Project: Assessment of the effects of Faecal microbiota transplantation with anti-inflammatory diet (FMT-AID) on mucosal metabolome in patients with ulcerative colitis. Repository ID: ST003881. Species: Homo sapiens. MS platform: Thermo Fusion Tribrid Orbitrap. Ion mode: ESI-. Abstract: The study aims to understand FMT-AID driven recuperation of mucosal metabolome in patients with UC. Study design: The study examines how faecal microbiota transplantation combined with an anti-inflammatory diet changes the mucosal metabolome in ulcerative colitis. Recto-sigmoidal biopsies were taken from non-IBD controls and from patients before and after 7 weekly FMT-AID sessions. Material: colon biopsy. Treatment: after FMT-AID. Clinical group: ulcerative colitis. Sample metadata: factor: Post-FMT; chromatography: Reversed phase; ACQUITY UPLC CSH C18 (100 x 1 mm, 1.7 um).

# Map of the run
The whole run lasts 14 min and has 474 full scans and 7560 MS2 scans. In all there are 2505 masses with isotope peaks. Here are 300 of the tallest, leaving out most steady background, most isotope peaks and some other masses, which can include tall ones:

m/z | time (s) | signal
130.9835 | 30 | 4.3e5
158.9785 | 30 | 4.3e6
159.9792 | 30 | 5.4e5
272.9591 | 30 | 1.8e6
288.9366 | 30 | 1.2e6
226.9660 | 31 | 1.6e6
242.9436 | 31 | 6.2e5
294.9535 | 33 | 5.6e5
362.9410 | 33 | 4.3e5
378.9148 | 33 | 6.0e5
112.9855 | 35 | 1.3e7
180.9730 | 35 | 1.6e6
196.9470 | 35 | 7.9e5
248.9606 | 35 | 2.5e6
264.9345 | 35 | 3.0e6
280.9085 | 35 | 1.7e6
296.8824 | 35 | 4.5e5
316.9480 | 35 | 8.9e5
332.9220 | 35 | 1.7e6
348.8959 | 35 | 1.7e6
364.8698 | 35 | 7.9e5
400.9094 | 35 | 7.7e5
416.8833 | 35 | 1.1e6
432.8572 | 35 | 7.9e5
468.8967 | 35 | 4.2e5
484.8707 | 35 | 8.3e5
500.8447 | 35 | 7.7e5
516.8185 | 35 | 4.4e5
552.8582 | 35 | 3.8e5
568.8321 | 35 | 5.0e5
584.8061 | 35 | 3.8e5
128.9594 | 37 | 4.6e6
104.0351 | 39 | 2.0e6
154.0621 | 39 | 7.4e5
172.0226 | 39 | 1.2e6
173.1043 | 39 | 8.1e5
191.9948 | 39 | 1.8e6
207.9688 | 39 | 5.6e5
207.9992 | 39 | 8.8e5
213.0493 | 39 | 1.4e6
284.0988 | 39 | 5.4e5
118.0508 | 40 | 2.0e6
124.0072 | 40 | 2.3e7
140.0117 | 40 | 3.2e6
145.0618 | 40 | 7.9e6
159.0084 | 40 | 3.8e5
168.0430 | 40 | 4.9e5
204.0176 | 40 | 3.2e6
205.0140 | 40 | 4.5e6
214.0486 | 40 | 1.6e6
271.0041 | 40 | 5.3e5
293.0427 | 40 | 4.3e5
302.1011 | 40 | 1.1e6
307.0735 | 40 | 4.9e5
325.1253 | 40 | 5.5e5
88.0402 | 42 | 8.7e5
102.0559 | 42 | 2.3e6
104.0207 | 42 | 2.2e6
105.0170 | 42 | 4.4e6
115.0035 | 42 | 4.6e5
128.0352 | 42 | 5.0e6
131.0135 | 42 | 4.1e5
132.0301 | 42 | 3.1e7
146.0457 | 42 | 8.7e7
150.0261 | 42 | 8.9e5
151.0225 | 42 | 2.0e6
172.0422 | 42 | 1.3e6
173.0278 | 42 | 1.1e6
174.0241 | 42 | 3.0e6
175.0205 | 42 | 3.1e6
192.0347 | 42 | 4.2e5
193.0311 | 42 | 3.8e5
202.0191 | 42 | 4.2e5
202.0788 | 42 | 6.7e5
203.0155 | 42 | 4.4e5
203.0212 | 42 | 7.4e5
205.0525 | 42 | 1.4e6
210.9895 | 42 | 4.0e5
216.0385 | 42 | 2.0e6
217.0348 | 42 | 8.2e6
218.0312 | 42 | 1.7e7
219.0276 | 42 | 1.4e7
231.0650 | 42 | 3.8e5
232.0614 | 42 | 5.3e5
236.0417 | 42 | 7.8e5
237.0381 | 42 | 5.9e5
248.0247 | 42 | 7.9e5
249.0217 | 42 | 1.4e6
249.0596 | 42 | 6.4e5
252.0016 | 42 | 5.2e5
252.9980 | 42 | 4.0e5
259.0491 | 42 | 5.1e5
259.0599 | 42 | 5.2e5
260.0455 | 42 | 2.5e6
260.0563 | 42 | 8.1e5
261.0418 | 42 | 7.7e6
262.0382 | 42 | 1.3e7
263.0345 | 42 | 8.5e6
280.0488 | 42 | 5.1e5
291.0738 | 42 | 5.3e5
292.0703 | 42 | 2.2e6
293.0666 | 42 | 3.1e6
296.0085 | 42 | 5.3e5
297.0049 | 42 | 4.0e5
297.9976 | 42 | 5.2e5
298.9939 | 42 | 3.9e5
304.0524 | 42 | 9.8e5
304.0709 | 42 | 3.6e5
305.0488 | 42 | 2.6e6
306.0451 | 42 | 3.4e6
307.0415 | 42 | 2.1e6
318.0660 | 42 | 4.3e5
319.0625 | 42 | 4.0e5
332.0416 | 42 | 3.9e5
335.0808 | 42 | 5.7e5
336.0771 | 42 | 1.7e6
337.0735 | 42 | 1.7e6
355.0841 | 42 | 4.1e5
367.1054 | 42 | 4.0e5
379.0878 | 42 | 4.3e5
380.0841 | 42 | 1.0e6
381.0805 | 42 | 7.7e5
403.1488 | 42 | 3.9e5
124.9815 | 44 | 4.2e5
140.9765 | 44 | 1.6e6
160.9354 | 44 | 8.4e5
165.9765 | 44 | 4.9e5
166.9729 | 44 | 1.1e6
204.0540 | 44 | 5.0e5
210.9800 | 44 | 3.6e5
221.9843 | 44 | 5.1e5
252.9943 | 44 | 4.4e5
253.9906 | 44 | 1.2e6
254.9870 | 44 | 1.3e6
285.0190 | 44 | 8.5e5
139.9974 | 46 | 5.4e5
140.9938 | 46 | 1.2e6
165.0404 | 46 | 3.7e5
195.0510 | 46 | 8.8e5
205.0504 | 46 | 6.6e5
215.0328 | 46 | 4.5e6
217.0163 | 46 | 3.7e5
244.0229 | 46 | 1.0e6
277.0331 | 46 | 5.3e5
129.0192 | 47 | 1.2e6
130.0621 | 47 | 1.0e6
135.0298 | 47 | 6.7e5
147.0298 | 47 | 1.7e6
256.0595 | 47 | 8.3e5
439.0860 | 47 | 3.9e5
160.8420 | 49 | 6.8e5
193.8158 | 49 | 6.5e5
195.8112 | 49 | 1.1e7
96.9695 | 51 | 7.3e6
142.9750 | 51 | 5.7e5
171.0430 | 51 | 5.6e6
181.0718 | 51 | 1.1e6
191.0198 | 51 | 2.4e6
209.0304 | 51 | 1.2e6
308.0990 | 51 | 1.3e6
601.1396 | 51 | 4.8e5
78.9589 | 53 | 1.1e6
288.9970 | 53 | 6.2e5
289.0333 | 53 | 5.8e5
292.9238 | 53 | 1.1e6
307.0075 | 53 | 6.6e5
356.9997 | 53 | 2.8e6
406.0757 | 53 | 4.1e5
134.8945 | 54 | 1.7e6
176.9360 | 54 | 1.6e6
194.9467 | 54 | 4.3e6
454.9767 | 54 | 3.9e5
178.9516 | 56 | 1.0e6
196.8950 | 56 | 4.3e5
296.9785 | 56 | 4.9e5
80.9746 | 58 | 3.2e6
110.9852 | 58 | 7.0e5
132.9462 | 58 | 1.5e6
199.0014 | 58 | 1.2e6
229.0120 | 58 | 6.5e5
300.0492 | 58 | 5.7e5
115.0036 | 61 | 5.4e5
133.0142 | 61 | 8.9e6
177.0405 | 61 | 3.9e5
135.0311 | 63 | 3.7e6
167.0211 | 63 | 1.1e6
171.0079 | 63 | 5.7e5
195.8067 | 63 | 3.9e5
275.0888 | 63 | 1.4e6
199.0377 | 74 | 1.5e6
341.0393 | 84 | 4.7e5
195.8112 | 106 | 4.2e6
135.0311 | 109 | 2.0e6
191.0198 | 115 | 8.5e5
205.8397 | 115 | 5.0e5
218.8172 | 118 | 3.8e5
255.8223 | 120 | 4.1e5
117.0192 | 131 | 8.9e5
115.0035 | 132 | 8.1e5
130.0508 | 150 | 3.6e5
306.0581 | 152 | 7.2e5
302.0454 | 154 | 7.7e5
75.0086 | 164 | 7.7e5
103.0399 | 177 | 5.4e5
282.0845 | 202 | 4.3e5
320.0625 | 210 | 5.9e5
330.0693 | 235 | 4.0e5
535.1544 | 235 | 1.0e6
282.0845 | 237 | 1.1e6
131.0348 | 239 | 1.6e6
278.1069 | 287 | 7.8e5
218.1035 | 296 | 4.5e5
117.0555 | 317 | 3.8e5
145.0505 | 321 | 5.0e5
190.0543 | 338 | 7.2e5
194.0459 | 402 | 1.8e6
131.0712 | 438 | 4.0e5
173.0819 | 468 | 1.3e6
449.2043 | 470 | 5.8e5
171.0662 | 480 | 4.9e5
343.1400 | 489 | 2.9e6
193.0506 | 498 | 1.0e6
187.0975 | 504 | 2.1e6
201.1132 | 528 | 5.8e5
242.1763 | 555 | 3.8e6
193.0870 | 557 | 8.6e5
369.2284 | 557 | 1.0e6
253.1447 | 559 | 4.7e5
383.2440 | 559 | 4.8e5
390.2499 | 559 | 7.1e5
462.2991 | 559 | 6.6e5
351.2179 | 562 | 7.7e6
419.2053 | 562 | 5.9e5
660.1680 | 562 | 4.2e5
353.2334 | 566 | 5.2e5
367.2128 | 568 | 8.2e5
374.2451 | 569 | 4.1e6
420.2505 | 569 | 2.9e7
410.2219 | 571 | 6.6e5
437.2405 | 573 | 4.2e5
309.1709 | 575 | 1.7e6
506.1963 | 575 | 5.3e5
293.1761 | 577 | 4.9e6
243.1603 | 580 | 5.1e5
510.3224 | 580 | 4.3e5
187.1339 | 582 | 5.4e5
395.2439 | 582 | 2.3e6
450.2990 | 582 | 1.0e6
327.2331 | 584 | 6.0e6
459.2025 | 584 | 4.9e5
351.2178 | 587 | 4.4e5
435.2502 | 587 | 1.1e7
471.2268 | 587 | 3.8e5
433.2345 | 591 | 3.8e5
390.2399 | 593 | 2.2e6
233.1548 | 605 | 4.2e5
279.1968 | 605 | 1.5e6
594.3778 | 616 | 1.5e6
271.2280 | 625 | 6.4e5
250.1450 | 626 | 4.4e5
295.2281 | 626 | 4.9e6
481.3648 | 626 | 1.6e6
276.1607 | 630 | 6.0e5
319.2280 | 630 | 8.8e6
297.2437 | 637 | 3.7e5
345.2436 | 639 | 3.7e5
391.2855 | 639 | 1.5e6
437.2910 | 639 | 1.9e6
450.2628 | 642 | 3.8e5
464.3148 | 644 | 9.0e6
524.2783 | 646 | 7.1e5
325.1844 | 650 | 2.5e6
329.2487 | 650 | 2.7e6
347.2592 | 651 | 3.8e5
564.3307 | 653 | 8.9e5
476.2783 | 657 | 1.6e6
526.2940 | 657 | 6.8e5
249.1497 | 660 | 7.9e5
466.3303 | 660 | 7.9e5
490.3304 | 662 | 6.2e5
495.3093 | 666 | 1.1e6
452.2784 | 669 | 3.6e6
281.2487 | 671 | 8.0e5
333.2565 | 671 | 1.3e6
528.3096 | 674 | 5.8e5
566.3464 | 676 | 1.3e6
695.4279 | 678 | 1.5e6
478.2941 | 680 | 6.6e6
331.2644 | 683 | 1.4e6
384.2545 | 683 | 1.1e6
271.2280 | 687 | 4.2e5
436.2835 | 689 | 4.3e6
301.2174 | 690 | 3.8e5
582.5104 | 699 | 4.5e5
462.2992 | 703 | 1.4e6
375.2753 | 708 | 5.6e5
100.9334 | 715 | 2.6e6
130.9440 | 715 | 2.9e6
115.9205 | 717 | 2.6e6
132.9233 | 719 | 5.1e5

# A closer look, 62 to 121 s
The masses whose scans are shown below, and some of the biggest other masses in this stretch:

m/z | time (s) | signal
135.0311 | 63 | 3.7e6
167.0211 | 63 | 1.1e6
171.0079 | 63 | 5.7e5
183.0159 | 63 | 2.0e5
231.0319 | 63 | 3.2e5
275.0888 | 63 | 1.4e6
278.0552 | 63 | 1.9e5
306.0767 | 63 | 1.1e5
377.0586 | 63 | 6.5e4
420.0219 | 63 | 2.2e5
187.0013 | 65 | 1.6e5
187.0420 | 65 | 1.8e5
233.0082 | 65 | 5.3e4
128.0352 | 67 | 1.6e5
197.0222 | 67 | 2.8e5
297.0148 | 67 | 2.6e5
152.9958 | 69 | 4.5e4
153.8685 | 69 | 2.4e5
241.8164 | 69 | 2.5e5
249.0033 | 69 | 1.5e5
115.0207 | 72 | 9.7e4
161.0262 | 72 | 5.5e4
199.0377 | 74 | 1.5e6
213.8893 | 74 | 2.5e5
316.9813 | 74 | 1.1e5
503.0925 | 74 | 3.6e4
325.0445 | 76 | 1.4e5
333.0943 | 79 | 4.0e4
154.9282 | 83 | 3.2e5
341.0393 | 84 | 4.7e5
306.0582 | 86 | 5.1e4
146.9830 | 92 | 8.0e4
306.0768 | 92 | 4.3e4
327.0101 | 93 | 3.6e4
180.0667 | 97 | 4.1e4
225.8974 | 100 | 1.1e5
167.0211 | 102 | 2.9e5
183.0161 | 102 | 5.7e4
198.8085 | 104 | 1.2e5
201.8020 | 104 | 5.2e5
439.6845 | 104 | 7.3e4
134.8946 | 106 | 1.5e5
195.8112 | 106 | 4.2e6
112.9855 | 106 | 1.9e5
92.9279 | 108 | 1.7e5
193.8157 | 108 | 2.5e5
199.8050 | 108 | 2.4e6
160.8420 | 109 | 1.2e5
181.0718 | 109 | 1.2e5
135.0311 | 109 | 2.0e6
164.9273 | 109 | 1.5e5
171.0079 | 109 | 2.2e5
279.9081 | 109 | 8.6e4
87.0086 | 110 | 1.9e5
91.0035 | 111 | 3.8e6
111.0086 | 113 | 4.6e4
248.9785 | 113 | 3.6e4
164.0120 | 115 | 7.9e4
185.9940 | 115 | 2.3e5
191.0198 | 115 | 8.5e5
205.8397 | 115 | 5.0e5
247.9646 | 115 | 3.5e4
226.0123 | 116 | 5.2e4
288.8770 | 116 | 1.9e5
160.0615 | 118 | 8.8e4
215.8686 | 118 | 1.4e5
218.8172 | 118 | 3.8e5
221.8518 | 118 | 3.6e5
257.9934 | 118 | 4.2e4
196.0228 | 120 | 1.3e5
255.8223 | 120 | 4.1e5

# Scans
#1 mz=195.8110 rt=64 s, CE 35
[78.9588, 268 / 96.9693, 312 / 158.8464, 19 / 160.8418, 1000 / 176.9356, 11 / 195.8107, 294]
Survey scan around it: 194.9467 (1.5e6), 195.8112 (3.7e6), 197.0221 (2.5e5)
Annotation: Reads as inorganic or metal-containing ion. The spectrum may be mixed.

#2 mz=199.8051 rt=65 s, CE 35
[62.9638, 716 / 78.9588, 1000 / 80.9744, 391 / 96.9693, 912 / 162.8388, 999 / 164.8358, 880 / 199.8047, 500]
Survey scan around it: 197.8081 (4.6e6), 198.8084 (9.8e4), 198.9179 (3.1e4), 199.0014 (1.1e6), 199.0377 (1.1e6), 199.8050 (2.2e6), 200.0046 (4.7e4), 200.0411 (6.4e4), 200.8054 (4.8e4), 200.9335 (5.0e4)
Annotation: Reads as inorganic or metal-containing ion.

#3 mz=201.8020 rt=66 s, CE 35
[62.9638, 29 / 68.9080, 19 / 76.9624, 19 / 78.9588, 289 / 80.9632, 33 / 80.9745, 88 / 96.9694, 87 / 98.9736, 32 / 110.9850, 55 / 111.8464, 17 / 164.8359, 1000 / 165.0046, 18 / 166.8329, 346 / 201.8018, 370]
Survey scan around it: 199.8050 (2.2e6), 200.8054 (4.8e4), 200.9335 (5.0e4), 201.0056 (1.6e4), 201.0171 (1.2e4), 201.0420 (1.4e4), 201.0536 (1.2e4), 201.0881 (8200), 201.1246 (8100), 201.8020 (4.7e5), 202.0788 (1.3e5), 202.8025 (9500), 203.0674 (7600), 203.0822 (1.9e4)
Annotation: Reads as inorganic or metal-containing ion.

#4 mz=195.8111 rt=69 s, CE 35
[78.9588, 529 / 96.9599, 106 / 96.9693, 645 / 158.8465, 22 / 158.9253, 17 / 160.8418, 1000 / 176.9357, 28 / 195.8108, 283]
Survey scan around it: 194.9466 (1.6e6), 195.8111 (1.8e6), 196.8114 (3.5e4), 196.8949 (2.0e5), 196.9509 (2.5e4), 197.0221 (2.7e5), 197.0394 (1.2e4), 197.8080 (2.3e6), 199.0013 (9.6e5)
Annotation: Reads as inorganic or metal-containing ion.

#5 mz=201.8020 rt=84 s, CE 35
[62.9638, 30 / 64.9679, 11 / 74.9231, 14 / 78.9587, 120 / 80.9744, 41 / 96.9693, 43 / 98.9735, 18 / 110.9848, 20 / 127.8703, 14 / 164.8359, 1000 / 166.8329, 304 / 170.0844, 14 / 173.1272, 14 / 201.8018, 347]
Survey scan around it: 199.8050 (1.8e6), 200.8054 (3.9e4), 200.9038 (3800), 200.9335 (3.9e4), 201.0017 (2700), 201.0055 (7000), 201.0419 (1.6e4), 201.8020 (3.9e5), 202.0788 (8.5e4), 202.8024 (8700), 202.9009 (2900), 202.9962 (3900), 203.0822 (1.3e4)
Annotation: Reads as inorganic or metal-containing ion.

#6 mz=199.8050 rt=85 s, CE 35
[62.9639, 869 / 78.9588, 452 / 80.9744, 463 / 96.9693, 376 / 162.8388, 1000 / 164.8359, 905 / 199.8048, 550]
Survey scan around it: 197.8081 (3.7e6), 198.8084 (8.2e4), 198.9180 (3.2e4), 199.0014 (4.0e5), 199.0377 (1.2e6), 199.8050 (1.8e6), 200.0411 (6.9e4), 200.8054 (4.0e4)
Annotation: Reads as inorganic or metal-containing ion.

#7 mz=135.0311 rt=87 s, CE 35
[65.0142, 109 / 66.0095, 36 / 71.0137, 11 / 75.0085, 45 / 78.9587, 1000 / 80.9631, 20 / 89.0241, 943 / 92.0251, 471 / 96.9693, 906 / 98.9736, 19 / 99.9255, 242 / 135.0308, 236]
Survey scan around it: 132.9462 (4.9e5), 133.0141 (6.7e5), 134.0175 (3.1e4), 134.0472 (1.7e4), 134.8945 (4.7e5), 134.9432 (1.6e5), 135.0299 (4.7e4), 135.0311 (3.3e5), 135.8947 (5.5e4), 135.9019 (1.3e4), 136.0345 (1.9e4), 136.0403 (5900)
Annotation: Ion formula C5H3N4O-; adduct and structure open. A better scan would help confirm this. The spectrum may be mixed.

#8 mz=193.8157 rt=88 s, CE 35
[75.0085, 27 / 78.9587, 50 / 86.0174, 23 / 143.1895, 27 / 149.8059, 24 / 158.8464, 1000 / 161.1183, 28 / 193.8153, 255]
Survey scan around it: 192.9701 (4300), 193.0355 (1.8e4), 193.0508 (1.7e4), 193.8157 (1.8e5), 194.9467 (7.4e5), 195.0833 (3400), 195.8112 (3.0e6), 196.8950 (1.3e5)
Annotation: Reads as inorganic or metal-containing ion. A better scan would help confirm this.

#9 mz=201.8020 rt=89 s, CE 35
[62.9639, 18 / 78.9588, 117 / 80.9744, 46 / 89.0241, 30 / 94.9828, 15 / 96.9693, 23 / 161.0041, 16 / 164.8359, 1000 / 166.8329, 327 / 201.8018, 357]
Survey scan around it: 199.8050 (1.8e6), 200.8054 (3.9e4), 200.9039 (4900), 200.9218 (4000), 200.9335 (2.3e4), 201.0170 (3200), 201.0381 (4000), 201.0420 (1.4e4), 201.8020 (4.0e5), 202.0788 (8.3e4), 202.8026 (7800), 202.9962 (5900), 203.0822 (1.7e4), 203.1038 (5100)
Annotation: Reads as inorganic or metal-containing ion.

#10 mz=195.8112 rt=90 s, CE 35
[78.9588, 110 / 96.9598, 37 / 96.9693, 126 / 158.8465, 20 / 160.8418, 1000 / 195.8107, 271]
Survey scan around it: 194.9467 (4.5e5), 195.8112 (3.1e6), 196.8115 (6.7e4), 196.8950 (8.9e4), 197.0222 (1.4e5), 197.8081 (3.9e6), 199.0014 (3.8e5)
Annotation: Reads as inorganic or metal-containing ion.

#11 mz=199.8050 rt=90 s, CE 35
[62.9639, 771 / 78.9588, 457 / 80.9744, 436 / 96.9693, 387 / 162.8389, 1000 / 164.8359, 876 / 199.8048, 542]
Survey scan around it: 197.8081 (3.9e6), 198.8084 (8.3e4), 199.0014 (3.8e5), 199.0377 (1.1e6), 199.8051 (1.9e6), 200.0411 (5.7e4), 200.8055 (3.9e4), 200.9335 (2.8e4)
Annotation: Reads as inorganic or metal-containing ion.

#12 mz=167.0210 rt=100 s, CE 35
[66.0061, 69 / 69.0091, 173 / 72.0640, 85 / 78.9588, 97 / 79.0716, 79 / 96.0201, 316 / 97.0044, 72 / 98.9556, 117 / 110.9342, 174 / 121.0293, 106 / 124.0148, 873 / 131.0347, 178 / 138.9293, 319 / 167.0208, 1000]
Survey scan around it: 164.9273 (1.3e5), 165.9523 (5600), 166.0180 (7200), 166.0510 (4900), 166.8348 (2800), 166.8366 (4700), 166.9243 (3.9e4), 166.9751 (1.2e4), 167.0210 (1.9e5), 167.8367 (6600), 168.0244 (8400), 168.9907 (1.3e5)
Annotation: [M-H]- of C5H4N4O3, probably Uric acid, O=c1[nH]c(=O)c2[nH]c(O)nc2[nH]1.
Ranked candidates for C5H4N4O3 [M-H]-:
Uric acid, O=c1[nH]c(=O)c2[nH]c(O)nc2[nH]1 (0.81)
2,4-dihydro-1H-pyrazolo[4,3-d]pyrimidine-3,5,7-trione, O=c1[nH]c(=O)c2[nH][nH]c(=O)c2[nH]1 (0.03)
other (0.16)

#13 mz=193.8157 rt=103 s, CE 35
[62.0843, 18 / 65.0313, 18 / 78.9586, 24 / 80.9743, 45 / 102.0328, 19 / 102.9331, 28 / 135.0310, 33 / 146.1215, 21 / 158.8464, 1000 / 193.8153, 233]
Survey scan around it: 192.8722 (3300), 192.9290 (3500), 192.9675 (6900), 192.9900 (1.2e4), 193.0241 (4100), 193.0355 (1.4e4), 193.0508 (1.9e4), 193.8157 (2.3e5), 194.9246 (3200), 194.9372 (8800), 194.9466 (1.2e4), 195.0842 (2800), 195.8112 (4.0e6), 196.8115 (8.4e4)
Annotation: Reads as inorganic or metal-containing ion. A better scan would help confirm this.

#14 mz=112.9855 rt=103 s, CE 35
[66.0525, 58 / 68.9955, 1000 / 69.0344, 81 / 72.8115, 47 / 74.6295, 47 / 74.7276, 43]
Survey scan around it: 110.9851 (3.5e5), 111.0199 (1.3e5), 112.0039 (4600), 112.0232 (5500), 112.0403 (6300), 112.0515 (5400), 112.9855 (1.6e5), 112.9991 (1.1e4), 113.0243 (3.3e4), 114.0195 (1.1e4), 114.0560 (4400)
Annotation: [M-H]- of C2HF3O2, probably Trifluoroacetic acid, O=C(O)C(F)(F)F.
Ranked candidates for C2HF3O2 [M-H]-:
Trifluoroacetic acid, O=C(O)C(F)(F)F (0.80)
other (0.20)

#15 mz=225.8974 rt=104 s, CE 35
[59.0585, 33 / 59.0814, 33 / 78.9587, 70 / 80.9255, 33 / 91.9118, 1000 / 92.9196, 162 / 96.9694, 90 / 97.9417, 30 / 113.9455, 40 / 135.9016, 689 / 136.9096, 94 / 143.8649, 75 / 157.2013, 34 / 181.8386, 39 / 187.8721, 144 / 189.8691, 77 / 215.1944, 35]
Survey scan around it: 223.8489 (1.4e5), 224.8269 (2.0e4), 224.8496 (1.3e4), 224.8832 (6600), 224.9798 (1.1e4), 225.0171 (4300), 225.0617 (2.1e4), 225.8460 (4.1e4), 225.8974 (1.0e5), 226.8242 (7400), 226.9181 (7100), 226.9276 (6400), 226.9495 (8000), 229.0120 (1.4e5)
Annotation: Reads as inorganic or metal-containing ion.

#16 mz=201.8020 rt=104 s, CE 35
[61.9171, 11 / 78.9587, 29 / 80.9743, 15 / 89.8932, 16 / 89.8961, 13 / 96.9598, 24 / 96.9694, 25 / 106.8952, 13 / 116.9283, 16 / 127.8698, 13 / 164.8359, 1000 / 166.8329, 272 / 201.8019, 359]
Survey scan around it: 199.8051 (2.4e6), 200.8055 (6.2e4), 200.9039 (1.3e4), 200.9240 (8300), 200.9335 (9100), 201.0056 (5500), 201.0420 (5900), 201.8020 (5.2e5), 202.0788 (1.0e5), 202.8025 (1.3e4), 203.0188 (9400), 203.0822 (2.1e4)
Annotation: Reads as inorganic or metal-containing ion.

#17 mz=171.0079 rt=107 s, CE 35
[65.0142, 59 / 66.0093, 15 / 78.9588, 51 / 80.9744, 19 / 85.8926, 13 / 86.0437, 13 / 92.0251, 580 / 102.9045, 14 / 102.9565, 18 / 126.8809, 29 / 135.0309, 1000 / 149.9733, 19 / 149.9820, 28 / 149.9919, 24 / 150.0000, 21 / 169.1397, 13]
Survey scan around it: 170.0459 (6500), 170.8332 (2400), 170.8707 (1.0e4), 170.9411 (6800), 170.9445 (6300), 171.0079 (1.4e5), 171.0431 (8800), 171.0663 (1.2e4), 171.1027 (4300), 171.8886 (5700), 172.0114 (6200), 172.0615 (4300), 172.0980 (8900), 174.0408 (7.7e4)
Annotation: Ion formula C5H4ClN4O-; adduct and structure open.

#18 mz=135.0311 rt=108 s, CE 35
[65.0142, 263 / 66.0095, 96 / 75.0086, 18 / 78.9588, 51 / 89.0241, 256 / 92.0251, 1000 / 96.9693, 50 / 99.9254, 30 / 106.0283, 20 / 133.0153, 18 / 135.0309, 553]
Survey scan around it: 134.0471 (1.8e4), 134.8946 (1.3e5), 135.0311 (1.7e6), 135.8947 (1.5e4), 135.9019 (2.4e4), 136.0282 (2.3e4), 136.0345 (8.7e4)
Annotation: Assigned ions: 92.0251 C4H2N3-, 65.0142 C3HN2-. Ion formula C5H3N4O-; adduct and structure open.

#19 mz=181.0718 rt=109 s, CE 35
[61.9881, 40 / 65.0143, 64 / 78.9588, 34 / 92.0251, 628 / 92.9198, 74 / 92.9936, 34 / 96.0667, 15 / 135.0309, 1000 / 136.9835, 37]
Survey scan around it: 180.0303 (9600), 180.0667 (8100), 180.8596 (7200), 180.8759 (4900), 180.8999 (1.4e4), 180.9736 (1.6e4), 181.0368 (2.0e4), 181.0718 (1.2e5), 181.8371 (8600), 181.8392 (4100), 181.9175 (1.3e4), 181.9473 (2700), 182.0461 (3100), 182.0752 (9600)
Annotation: Best ion formula, uncertain: C6H13O6-. The call may need more than this one scan.

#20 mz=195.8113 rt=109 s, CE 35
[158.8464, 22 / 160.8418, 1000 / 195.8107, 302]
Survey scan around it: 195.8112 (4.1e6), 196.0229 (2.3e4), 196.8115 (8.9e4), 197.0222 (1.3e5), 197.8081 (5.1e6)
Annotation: Reads as inorganic or metal-containing ion.

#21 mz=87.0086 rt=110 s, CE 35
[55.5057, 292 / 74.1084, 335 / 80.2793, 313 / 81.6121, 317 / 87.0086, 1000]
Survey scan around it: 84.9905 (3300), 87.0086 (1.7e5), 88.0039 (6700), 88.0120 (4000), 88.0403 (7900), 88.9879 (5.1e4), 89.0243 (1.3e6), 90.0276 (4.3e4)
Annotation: Best ion formula, uncertain: C3H3O3-. This ion alone may not settle the call. Much of the strong signal is not assigned to this ion.

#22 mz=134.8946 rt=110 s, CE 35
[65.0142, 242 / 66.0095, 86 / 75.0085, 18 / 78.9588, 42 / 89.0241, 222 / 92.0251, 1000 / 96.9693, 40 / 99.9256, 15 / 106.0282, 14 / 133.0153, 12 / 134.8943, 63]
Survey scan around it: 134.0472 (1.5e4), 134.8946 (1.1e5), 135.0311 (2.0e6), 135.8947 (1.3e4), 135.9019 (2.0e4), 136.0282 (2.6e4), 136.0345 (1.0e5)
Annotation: No confident match or formula. The spectrum may be mixed.

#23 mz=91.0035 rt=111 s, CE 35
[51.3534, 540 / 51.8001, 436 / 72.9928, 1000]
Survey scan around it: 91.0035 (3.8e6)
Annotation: Ion formula C2H3O4-; adduct and structure open. A better scan would help confirm this.
Ranked candidates for C2H4O4 [M-H]-:
ethene-1,1,2,2-tetrol, OC(O)=C(O)O (0.19)
2,2-dihydroxyacetic Acid, O=C(O)C(O)O (0.08)
2-hydroperoxyethene-1,1-diol, OOC=C(O)O (0.03)
other (0.70)

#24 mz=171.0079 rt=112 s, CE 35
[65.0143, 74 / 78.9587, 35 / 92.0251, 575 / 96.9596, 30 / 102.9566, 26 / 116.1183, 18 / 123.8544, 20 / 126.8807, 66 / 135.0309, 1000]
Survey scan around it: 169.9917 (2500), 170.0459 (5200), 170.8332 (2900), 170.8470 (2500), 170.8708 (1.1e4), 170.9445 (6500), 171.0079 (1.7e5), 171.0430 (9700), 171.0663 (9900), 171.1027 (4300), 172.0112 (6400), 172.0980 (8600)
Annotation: Ion formula C5H4ClN4O-; adduct and structure open.

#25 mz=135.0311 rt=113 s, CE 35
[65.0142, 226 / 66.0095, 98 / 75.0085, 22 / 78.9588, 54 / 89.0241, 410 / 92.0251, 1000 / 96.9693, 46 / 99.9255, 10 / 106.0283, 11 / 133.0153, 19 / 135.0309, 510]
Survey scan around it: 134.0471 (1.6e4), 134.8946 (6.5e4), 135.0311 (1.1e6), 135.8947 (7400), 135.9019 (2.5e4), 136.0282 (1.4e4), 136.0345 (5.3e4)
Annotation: Fragments: 92.0251 C4H2N3-, 65.0142 C3HN2-. Ion formula C5H3N4O-; adduct and structure open.

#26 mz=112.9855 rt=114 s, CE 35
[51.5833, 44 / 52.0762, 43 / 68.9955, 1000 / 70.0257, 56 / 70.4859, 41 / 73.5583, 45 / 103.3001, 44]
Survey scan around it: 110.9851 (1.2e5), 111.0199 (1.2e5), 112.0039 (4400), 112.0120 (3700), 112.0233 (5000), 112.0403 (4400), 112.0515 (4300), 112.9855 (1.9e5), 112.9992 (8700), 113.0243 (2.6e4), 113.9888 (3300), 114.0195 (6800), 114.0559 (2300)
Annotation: [M-H]- of C2HF3O2, probably Trifluoroacetic acid, O=C(O)C(F)(F)F.
Ranked candidates for C2HF3O2 [M-H]-:
Trifluoroacetic acid, O=C(O)C(F)(F)F (0.80)
other (0.20)

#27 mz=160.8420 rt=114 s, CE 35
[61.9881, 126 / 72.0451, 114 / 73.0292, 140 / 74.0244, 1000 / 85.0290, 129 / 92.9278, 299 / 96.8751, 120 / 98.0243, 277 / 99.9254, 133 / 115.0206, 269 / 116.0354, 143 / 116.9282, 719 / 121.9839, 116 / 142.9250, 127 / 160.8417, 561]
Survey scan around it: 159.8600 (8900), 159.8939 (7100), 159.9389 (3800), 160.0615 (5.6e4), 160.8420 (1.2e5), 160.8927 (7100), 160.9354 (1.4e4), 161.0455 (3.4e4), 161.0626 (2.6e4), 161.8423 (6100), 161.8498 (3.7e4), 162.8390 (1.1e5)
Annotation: No confident match or formula.

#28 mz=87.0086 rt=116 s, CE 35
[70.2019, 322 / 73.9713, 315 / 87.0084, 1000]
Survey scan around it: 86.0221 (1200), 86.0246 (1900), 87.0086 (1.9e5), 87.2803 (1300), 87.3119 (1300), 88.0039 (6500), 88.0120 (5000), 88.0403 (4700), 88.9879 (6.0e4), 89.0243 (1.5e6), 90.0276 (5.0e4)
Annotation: Best ion formula, uncertain: C3H3O3-. This ion alone may not settle the call.

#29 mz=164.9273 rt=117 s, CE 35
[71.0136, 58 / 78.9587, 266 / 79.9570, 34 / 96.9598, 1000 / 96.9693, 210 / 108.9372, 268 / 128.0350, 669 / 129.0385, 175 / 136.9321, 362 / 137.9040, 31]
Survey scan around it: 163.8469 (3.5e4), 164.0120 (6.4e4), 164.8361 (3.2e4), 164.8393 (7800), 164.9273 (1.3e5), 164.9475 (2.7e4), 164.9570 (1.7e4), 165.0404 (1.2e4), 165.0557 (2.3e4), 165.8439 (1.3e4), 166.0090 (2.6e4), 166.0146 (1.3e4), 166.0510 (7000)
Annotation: Reads as inorganic or metal-containing ion. The spectrum may be mixed.

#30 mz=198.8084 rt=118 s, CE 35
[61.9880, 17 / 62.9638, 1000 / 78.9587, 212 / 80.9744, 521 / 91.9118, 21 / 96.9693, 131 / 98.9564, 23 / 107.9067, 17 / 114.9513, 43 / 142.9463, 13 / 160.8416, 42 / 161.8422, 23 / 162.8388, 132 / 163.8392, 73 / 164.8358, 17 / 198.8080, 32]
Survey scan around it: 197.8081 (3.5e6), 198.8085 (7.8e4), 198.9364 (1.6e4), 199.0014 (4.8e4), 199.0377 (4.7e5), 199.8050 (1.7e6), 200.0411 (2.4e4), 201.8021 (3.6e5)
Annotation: Reads as inorganic or metal-containing ion. The spectrum may be mixed.

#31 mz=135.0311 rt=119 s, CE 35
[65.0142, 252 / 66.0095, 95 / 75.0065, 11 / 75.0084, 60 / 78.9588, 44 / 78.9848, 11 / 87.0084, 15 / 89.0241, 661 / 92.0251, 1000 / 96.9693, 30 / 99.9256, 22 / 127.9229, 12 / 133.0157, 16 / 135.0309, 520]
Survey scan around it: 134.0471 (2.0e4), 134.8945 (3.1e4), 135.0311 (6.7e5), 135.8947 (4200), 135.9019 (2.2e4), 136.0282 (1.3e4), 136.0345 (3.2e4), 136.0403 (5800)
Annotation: Assigned product ions: 92.0251 C4H2N3-, 65.0142 C3HN2-. Ion formula C5H3N4O-; adduct and structure open.

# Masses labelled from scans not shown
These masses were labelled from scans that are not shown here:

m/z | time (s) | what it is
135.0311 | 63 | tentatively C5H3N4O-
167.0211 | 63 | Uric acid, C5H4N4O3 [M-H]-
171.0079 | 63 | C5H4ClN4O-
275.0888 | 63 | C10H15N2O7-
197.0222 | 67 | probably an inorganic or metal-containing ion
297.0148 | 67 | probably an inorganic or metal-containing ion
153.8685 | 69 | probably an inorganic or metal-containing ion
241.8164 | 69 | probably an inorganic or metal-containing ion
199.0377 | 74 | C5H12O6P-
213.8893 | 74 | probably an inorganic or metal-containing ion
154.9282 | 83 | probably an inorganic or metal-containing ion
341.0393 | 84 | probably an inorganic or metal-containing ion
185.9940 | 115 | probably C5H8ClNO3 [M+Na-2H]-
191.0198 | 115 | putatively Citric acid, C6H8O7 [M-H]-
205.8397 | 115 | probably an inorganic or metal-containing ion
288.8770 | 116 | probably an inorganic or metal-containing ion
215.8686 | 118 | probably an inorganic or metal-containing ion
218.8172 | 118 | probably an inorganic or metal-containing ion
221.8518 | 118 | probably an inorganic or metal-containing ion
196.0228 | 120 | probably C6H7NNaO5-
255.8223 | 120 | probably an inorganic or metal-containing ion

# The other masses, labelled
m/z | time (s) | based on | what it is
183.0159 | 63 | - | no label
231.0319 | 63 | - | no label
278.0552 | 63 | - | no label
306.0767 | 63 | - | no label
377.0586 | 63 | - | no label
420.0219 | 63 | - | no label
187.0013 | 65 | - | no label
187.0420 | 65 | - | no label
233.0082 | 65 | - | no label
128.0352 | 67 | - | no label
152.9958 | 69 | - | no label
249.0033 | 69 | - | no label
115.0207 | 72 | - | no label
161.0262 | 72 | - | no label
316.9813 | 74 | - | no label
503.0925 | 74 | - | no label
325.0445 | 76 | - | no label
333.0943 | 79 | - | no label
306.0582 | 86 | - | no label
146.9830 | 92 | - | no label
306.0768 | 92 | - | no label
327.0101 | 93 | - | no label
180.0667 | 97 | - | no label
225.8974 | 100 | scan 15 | probably an inorganic or metal-containing ion
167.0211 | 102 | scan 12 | likely Uric acid, C5H4N4O3 [M-H]-
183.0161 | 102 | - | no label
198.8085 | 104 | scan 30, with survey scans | probably an isotope peak of 195.8112
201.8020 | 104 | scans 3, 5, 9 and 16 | probably an inorganic or metal-containing ion
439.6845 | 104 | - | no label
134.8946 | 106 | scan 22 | no label
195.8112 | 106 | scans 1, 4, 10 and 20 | probably an inorganic or metal-containing ion
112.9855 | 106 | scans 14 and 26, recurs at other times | likely Trifluoroacetic acid, C2HF3O2 [M-H]-, usually a lab contaminant (perhaps background, or a peak's tail)
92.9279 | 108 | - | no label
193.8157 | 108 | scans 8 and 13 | probably an inorganic or metal-containing ion
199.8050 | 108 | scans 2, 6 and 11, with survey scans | probably an isotope peak of 197.8081
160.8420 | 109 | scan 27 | no label
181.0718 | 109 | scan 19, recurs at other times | tentatively C6H13O6- (perhaps background, or a peak's tail)
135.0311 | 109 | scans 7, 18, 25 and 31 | probably C5H3N4O- (the spectrum may be mixed)
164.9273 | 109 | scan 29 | probably an inorganic or metal-containing ion
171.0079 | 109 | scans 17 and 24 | C5H4ClN4O-
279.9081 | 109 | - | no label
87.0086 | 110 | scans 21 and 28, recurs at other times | tentatively C3H3O3- (the spectrum may be mixed) (perhaps background, or a peak's tail)
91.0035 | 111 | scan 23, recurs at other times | probably C2H3O4- (perhaps background, or a peak's tail)
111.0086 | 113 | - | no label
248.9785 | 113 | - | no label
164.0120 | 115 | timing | probably [M-H]- of the molecule that gives 185.9940 (C5H8ClNO3)
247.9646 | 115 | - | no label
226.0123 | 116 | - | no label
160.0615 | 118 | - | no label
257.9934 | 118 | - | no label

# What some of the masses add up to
- At 115 s, 2 masses probably come from one molecule, C5H8ClNO3: 185.9940 [M+Na-2H]- and 164.0120 [M-H]-.